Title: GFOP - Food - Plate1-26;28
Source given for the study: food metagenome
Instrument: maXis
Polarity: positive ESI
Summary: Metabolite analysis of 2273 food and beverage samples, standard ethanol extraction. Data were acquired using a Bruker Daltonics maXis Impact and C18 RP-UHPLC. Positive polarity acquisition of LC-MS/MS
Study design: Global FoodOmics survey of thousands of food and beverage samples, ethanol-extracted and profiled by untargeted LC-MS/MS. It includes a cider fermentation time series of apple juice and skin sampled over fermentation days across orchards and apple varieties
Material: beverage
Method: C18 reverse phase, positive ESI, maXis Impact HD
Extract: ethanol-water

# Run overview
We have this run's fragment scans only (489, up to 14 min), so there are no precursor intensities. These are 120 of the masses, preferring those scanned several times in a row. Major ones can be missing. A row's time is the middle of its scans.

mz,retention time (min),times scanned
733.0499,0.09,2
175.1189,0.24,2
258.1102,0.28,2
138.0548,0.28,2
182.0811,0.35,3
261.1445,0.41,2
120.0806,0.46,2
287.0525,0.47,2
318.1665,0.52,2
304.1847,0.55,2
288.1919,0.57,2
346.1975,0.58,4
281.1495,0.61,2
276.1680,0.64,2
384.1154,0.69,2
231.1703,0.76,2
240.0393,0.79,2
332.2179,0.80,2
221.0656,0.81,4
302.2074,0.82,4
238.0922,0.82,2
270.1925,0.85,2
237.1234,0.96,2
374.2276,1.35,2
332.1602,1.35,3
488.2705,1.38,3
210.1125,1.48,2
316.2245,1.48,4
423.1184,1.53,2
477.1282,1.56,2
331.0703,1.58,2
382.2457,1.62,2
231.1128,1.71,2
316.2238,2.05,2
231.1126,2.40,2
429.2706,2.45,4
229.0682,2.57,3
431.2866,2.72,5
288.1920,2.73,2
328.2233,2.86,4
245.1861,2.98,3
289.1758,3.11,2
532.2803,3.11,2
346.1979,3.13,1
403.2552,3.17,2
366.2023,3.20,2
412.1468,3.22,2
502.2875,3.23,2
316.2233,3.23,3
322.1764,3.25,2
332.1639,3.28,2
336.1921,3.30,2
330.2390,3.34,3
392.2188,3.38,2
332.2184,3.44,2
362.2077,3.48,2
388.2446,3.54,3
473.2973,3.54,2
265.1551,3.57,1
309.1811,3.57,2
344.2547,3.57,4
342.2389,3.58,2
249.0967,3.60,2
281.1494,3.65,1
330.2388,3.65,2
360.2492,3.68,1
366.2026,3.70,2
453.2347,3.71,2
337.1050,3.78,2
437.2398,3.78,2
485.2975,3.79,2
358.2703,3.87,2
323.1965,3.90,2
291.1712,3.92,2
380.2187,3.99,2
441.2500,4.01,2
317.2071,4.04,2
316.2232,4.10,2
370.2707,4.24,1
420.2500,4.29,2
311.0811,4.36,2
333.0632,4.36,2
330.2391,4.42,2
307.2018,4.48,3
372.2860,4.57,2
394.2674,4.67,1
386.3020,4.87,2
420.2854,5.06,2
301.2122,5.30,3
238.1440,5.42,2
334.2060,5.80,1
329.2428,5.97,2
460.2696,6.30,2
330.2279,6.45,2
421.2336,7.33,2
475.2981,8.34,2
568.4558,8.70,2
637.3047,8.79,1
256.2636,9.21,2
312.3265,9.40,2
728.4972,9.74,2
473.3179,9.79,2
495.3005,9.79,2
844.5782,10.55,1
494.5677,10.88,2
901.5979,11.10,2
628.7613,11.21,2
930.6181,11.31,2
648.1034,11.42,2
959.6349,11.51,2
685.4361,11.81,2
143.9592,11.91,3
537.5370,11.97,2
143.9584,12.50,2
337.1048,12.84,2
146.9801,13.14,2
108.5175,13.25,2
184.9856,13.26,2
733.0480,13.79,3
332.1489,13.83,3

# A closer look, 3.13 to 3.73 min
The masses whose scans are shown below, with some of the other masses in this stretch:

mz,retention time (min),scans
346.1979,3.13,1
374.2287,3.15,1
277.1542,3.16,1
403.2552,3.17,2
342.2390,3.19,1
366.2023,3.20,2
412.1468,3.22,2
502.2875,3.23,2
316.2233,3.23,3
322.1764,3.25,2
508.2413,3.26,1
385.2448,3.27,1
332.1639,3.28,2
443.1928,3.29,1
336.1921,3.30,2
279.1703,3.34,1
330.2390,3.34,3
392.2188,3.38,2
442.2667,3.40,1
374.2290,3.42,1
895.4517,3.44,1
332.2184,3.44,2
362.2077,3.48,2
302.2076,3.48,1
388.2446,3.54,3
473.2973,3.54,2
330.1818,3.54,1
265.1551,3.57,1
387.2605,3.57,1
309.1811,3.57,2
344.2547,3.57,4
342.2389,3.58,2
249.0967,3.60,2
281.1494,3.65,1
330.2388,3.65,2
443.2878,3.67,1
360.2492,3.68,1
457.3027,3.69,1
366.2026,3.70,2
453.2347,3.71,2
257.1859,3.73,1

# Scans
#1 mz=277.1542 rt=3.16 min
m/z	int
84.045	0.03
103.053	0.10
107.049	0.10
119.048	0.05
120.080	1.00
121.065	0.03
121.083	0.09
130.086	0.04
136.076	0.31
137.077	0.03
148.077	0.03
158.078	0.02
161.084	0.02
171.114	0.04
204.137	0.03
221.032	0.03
By mass alone: 136.076 C8H10NO+, 120.080 C8H10N+. Ranked ion formulas (unconfirmed): C15H21N2O3+ 0.33. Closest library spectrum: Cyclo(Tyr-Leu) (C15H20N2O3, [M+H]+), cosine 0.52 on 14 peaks; too weak to name it.

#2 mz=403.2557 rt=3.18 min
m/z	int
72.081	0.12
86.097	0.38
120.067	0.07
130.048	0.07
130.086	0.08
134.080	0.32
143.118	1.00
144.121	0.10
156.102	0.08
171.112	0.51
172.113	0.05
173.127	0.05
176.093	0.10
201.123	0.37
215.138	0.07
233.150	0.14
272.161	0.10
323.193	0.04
C18H35N4O6+; most likely C18H34N4O6 as [M+H]+. No structure assigned.
Peaks: m/z 72.081 C4H10N+; m/z 86.097 C5H12N+; m/z 130.086 C6H12NO2+; m/z 134.080 C5H12NO3+; m/z 143.118 C7H15N2O+; m/z 156.102 C8H14NO2+; m/z 171.112 C8H15N2O2+; m/z 201.123 C9H17N2O3+; m/z 215.138 C10H19N2O3+; m/z 233.150 C10H21N2O4+; m/z 272.161 C12H22N3O4+; m/z 323.193 C12H27N4O6+ (C6H8 lost)

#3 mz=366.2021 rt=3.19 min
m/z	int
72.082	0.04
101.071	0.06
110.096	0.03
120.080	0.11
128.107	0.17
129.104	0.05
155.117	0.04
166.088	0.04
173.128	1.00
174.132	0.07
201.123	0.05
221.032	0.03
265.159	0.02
Tentatively Thr-Val-Phe, CC(C)C(NC(=O)C(N)C(C)O)C(=O)NC(Cc1ccccc1)C(=O)O or a related isomer (C18H27N3O5, [M+H]+).
Peaks: m/z 101.071 C4H9N2O+; m/z 120.080 C8H10N+; m/z 128.107 C7H14NO+; m/z 173.128 C8H17N2O2+; m/z 201.123 C9H17N2O3+

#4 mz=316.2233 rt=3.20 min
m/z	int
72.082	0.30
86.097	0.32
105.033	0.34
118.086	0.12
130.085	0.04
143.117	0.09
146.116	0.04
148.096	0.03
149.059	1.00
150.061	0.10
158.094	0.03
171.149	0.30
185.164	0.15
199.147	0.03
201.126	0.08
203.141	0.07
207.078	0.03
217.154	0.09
Best ion formula, uncertain: C15H30N3O4+.
Peaks: m/z 86.097 C5H12N+; m/z 105.033 C7H5O+; m/z 118.086 C5H12NO2+; m/z 143.117 C7H15N2O+; m/z 149.059 C9H9O2+; m/z 171.149 C9H19N2O+; m/z 217.154 C10H21N2O3+ (C5H9NO lost)
Structure candidates for C15H29N3O4 [M+H]+, most likely first: CC(C)C(N)C(=O)NC(C(=O)NC(C(=O)O)C(C)C)C(C)C, p=0.20; not listed, p=0.80

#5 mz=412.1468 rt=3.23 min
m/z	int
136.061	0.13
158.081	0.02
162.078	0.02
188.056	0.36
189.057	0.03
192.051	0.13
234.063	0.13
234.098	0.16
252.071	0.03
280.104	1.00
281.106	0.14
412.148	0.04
C16H22N5O8+; most likely C16H21N5O8 as [M+H]+. No structure assigned.
Peaks: m/z 188.056 C8H6N5O+; m/z 234.063 C9H8N5O3+; m/z 234.098 C10H12N5O2+; m/z 280.104 C11H14N5O4+; m/z 412.148 precursor
Structure candidates for C16H21N5O8 [M+H]+, most likely first: CCOC(=O)CC(Nc1ncnc2c1ncn2C1OC(CO)C(O)C1O)C(=O)O (in silico), p=0.17; CCOC(=O)C(CC(=O)O)Nc1ncnc2c1ncn2C1OC(CO)C(O)C1O (in silico), p=0.05; not listed, p=0.78

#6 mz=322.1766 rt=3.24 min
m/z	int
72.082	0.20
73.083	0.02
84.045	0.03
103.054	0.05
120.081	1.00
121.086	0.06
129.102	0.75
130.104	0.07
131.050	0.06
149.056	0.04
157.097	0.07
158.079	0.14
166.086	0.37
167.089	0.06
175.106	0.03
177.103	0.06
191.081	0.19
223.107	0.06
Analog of Valylphenylalanine (CC(C)C(N)C(O)=NC(Cc1ccccc1)C(=O)O); mass difference +57.0215, +C2H3NO. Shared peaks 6, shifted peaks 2. Likely C16H23N3O4, observed as [M+H]+. Treat the relationship as a lead only.
Peaks: m/z 72.082 C4H10N+; m/z 103.054 C8H7+; m/z 120.081 C8H10N+; m/z 129.102 C6H13N2O+; m/z 131.050 C9H7O+; m/z 149.056 C4H9N2O4+; m/z 166.086 C9H12NO2+; m/z 177.103 C10H13N2O+; m/z 223.107 C11H15N2O3+ (C5H9NO lost)

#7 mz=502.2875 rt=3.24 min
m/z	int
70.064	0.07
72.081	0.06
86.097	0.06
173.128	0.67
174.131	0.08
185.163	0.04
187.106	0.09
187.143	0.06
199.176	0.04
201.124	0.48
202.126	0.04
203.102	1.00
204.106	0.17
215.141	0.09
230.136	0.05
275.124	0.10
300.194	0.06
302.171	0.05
Best ion formula, uncertain: C22H40N5O8+. This spectrum alone may not be enough to confirm it.
Peaks: m/z 70.064 C4H8N+; m/z 72.081 C4H10N+; m/z 86.097 C5H12N+; m/z 173.128 C8H17N2O2+; m/z 201.124 C9H17N2O3+; m/z 203.102 C8H15N2O4+; m/z 275.124 C11H19N2O6+; m/z 302.171 C13H24N3O5+

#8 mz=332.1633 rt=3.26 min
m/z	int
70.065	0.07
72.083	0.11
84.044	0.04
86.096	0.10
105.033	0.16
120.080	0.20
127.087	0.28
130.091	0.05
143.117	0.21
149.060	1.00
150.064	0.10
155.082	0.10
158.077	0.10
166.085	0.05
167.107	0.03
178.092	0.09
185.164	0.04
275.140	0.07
Best ion formula, uncertain: C16H27ClNO4+. This spectrum alone may not be enough to confirm it.
Peaks: m/z 105.033 C7H5O+; m/z 149.060 C9H9O2+; m/z 275.140 C14H24ClO3+ (C2H3NO lost)
Structure candidates for C16H23ClO4 [M+NH4]+, most likely first: O=C(OCCOCCOCCCCCCl)c1ccccc1 (in silico), p=0.12; not listed, p=0.88

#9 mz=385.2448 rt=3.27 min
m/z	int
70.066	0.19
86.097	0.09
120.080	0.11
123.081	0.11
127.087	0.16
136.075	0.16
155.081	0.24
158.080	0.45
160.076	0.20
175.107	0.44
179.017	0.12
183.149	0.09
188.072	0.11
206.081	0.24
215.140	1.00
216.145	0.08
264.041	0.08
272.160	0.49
Best ion formula, uncertain: C18H33N4O5+.
Peaks: m/z 70.066 C4H8N+; m/z 86.097 C5H12N+; m/z 120.080 C8H10N+; m/z 123.081 C8H11O+; m/z 127.087 C6H11N2O+; m/z 136.075 C8H10NO+; m/z 155.081 C7H11N2O2+; m/z 160.076 C10H10NO+; m/z 175.107 C7H15N2O3+; m/z 183.149 C10H19N2O+; m/z 206.081 C11H12NO3+; m/z 272.160 C12H22N3O4+

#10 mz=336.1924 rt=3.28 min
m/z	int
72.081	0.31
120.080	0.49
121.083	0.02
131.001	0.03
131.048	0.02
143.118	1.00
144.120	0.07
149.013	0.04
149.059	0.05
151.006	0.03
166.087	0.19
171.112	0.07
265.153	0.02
Tentatively Ala-Val-Phe, CC(N)C(=O)NC(C(=O)NC(Cc1ccccc1)C(=O)O)C(C)C or a related isomer (C17H25N3O4, [M+H]+).
Peaks: m/z 72.081 C4H10N+; m/z 120.080 C8H10N+; m/z 143.118 C7H15N2O+; m/z 149.059 C9H9O2+; m/z 171.112 C8H15N2O2+
Structure candidates for C17H25N3O4 [M+H]+, most likely first: Ala-Val-Phe, CC(N)C(=O)NC(C(=O)NC(Cc1ccccc1)C(=O)O)C(C)C, p=0.25; Val-Ala-Phe, CC(NC(=O)C(N)C(C)C)C(=O)NC(Cc1ccccc1)C(=O)O, p=0.07; not listed, p=0.68

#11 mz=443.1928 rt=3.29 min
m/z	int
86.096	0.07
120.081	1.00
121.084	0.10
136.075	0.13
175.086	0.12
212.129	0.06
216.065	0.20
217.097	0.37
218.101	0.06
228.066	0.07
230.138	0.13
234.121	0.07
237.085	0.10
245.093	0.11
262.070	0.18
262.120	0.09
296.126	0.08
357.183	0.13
C22H27N4O6+; most likely C22H26N4O6 as [M+H]+. No structure assigned.
Peaks: m/z 86.096 C5H12N+; m/z 120.081 C8H10N+; m/z 136.075 C8H10NO+; m/z 175.086 C10H11N2O+; m/z 216.065 C12H10NO3+; m/z 217.097 C12H13N2O2+; m/z 228.066 C13H10NO3+; m/z 230.138 C11H20NO4+; m/z 245.093 C13H13N2O3+; m/z 262.070 C13H12NO5+
Structure candidates for C22H26N4O6 [M+H]+, most likely first: Phe-Asn-Tyr, NC(=O)CC(NC(=O)C(N)Cc1ccccc1)C(=O)NC(Cc1ccc(O)cc1)C(=O)O, p=0.15; Asn-Phe-Tyr, NC(=O)CC(N)C(=O)NC(Cc1ccccc1)C(=O)NC(Cc1ccc(O)cc1)C(=O)O, p=0.08; Phe-Tyr-Asn, NC(=O)CC(NC(=O)C(Cc1ccc(O)cc1)NC(=O)C(N)Cc1ccccc1)C(=O)O, p=0.07; not listed, p=0.70

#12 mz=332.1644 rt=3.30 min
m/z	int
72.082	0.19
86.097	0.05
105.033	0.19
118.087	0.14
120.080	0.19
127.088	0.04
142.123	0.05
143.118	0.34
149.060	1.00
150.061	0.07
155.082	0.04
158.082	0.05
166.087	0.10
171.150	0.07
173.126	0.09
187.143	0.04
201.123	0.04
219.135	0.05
By mass alone: 143.118 C7H15N2O+, 142.123 C8H16NO+, 118.087 C5H12NO2+. Ranked ion formulas (unconfirmed): C14H26N3O4S+ 0.11. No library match.

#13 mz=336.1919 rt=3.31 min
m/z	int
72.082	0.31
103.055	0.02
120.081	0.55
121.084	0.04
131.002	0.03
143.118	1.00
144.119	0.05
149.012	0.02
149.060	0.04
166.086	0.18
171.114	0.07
Tentatively Ala-Val-Phe, CC(N)C(=O)NC(C(=O)NC(Cc1ccccc1)C(=O)O)C(C)C or a related isomer (C17H25N3O4, [M+H]+). Likely class: Polypeptides.
Peaks: m/z 72.082 C4H10N+; m/z 120.081 C8H10N+; m/z 143.118 C7H15N2O+; m/z 149.060 C9H9O2+; m/z 166.086 C9H12NO2+; m/z 171.114 C8H15N2O2+
Structure candidates for C17H25N3O4 [M+H]+, most likely first: Ala-Val-Phe, CC(N)C(=O)NC(C(=O)NC(Cc1ccccc1)C(=O)O)C(C)C, p=0.25; Val-Ala-Phe, CC(NC(=O)C(N)C(C)C)C(=O)NC(Cc1ccccc1)C(=O)O, p=0.07; not listed, p=0.68

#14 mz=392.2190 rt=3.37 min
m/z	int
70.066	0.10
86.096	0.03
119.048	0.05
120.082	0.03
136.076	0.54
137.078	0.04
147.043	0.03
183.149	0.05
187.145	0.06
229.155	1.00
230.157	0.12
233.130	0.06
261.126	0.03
Tentatively Tyr-Pro-Ile, CCC(C)C(NC(=O)C1CCCN1C(=O)C(N)Cc1ccc(O)cc1)C(=O)O or a related isomer (C20H29N3O5, [M+H]+).
Peaks: m/z 70.066 C4H8N+; m/z 136.076 C8H10NO+; m/z 183.149 C10H19N2O+; m/z 187.145 C9H19N2O2+; m/z 229.155 C11H21N2O3+
Structure candidates for C20H29N3O5 [M+H]+, most likely first: Tyr-Pro-Ile, CCC(C)C(NC(=O)C1CCCN1C(=O)C(N)Cc1ccc(O)cc1)C(=O)O, p=0.11; not listed, p=0.89

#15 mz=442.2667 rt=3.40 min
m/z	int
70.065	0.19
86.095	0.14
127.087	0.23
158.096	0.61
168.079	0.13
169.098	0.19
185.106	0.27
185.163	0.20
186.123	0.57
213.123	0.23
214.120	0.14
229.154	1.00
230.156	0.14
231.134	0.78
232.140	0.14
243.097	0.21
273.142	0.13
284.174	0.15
By mass alone: 169.098 C8H13N2O2+, 158.096 C11H12N+, 70.065 C4H8N+. Formula: undetermined. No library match.

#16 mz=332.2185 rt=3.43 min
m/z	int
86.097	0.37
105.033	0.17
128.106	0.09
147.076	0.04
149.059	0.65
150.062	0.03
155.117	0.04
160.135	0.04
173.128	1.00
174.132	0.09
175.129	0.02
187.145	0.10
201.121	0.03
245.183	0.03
By mass alone: 173.128 C8H17N2O2+, 86.097 C5H12N+. Formula: undetermined. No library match.

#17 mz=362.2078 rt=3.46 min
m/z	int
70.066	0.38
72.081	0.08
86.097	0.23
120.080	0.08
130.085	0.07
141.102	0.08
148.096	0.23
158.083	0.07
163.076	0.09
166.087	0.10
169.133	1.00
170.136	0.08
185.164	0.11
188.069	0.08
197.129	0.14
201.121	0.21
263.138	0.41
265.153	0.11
Tentatively Pro-Val-Phe, CC(C)C(NC(=O)C1CCCN1)C(=O)NC(Cc1ccccc1)C(=O)O or a related isomer (C19H27N3O4, [M+H]+).
Peaks: m/z 70.066 C4H8N+; m/z 72.081 C4H10N+; m/z 86.097 C5H12N+; m/z 120.080 C8H10N+; m/z 141.102 C7H13N2O+; m/z 148.096 C6H14NO3+; m/z 163.076 C10H11O2+; m/z 166.087 C9H12NO2+; m/z 169.133 C9H17N2O+; m/z 185.164 C10H21N2O+; m/z 197.129 C10H17N2O2+; m/z 263.138 C14H19N2O3+ (C5H9NO lost)

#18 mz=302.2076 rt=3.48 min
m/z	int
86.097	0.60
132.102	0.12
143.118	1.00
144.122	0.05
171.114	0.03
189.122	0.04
C14H28N3O4+; most likely C14H27N3O4 as [M+H]+. No structure assigned.
Peaks: m/z 86.097 C5H12N+; m/z 132.102 C6H14NO2+; m/z 143.118 C7H15N2O+
Structure candidates for C14H27N3O4 [M+H]+, most likely first: Gly-Ile-Ile, CCC(C)C(NC(=O)C(NC(=O)CN)C(C)CC)C(=O)O, p=0.17; Gly-Leu-Ile, CCC(C)C(NC(=O)C(CC(C)C)NC(=O)CN)C(=O)O, p=0.05; Gly-Ile-Leu, CCC(C)C(NC(=O)CN)C(=O)NC(CC(C)C)C(=O)O, p=0.04; not listed, p=0.74

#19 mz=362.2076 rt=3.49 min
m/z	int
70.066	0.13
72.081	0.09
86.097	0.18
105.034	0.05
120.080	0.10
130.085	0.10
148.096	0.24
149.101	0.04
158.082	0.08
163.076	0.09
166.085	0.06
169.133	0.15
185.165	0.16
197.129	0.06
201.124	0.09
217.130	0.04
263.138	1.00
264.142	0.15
C19H28N3O4+; most likely C19H27N3O4 as [M+H]+. No structure assigned.

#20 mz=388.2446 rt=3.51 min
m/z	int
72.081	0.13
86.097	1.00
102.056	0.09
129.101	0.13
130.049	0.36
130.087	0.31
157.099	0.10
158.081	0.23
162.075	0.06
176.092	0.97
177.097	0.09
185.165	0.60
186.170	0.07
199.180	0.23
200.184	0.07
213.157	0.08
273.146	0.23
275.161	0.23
C18H34N3O6+; most likely C18H33N3O6 as [M+H]+. No structure assigned.
Peaks: m/z 72.081 C4H10N+; m/z 86.097 C5H12N+; m/z 130.049 C5H8NO3+; m/z 130.087 C6H12NO2+; m/z 158.081 C7H12NO3+; m/z 176.092 C7H14NO4+; m/z 185.165 C10H21N2O+; m/z 199.180 C11H23N2O+; m/z 275.161 C12H23N2O5+

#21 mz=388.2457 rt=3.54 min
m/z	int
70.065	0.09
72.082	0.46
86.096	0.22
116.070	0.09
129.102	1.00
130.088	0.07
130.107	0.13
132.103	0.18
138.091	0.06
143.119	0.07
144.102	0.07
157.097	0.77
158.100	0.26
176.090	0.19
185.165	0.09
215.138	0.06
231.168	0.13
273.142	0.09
C18H34N3O6+; most likely C18H33N3O6 as [M+H]+. No structure assigned. This scan alone may not settle the call.
Peaks: m/z 70.065 C4H8N+; m/z 72.082 C4H10N+; m/z 86.096 C5H12N+; m/z 116.070 C5H10NO2+; m/z 129.102 C6H13N2O+; m/z 132.103 C6H14NO2+; m/z 138.091 C8H12NO+; m/z 143.119 C7H15N2O+; m/z 144.102 C7H14NO2+; m/z 157.097 C7H13N2O2+; m/z 185.165 C10H21N2O+

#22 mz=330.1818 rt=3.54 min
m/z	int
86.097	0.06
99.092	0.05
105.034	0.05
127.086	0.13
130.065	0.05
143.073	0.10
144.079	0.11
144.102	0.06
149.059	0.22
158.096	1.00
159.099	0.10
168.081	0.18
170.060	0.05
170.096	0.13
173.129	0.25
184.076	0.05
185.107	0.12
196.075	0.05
C18H24N3O3+; most likely C18H23N3O3 as [M+H]+. No structure assigned.
Peaks: m/z 86.097 C5H12N+; m/z 99.092 C5H11N2+; m/z 105.034 C7H5O+; m/z 127.086 C6H11N2O+; m/z 130.065 C9H8N+; m/z 144.102 C7H14NO2+; m/z 149.059 C9H9O2+; m/z 158.096 C11H12N+; m/z 168.081 C12H10N+; m/z 170.060 C11H8NO+; m/z 170.096 C12H12N+; m/z 173.129 C8H17N2O2+; m/z 184.076 C12H10NO+; m/z 185.107 C12H13N2+; m/z 196.075 C13H10NO+
Structure candidates for C18H23N3O3 [M+H]+, most likely first: CC1NC(C(=O)NC(C(=O)O)C(C)C)Cc2c1[nH]c1ccccc21 (in silico), p=0.22; not listed, p=0.78

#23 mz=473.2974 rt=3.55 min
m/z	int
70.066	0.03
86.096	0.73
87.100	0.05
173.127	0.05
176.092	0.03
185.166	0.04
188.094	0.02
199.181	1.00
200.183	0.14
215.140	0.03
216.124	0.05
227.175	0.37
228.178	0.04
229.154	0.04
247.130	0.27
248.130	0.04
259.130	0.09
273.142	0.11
C22H41N4O7+; most likely C22H40N4O7 as [M+H]+. No structure assigned.
Peaks: m/z 86.096 C5H12N+; m/z 199.181 C11H23N2O+; m/z 216.124 C10H18NO4+; m/z 227.175 C12H23N2O2+; m/z 229.154 C11H21N2O3+; m/z 247.130 C10H19N2O5+; m/z 259.130 C11H19N2O5+

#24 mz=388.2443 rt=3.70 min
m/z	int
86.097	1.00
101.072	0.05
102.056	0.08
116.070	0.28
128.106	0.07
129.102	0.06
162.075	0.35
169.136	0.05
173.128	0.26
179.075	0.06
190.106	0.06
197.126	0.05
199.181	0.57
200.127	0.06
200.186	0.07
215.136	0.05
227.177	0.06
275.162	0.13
C18H34N3O6+; most likely C18H33N3O6 as [M+H]+. No structure assigned.
Peaks: m/z 86.097 C5H12N+; m/z 101.072 C4H9N2O+; m/z 102.056 C4H8NO2+; m/z 116.070 C5H10NO2+; m/z 128.106 C7H14NO+; m/z 129.102 C6H13N2O+; m/z 173.128 C8H17N2O2+; m/z 199.181 C11H23N2O+

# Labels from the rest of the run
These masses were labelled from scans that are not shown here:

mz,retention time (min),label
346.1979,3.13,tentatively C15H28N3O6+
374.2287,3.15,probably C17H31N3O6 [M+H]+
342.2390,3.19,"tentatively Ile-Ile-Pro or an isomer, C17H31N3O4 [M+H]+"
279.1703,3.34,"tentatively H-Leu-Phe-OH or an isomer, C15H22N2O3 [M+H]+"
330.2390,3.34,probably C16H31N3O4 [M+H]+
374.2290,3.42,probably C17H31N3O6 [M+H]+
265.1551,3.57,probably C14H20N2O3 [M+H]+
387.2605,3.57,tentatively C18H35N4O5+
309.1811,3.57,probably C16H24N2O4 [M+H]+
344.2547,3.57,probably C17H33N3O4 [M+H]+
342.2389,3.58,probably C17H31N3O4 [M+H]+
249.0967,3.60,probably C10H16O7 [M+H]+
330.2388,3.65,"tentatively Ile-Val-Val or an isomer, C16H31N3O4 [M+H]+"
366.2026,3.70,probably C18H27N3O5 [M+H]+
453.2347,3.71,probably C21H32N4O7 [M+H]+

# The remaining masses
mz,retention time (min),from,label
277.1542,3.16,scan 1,unknown
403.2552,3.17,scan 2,probably C18H34N4O6 [M+H]+
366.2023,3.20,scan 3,"tentatively Thr-Val-Phe or an isomer, C18H27N3O5 [M+H]+"
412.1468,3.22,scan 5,probably C16H21N5O8 [M+H]+
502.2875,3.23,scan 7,tentatively C22H40N5O8+
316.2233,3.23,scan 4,tentatively C15H30N3O4+
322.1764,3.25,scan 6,probably C16H23N3O4 [M+H]+
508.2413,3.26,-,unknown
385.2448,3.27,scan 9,tentatively C18H33N4O5+
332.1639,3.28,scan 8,tentatively C16H27ClNO4+
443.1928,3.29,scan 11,probably C22H26N4O6 [M+H]+
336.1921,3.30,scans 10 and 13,"tentatively Ala-Val-Phe or an isomer, C17H25N3O4 [M+H]+"
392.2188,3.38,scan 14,"tentatively Tyr-Pro-Ile or an isomer, C20H29N3O5 [M+H]+"
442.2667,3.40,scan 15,unknown
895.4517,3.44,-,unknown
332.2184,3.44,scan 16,unknown
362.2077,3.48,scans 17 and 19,"tentatively Pro-Val-Phe or an isomer, C19H27N3O4 [M+H]+"
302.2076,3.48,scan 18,probably C14H27N3O4 [M+H]+
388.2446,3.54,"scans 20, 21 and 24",probably C18H33N3O6 [M+H]+
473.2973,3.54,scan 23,probably C22H40N4O7 [M+H]+
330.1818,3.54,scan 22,probably C18H23N3O3 [M+H]+
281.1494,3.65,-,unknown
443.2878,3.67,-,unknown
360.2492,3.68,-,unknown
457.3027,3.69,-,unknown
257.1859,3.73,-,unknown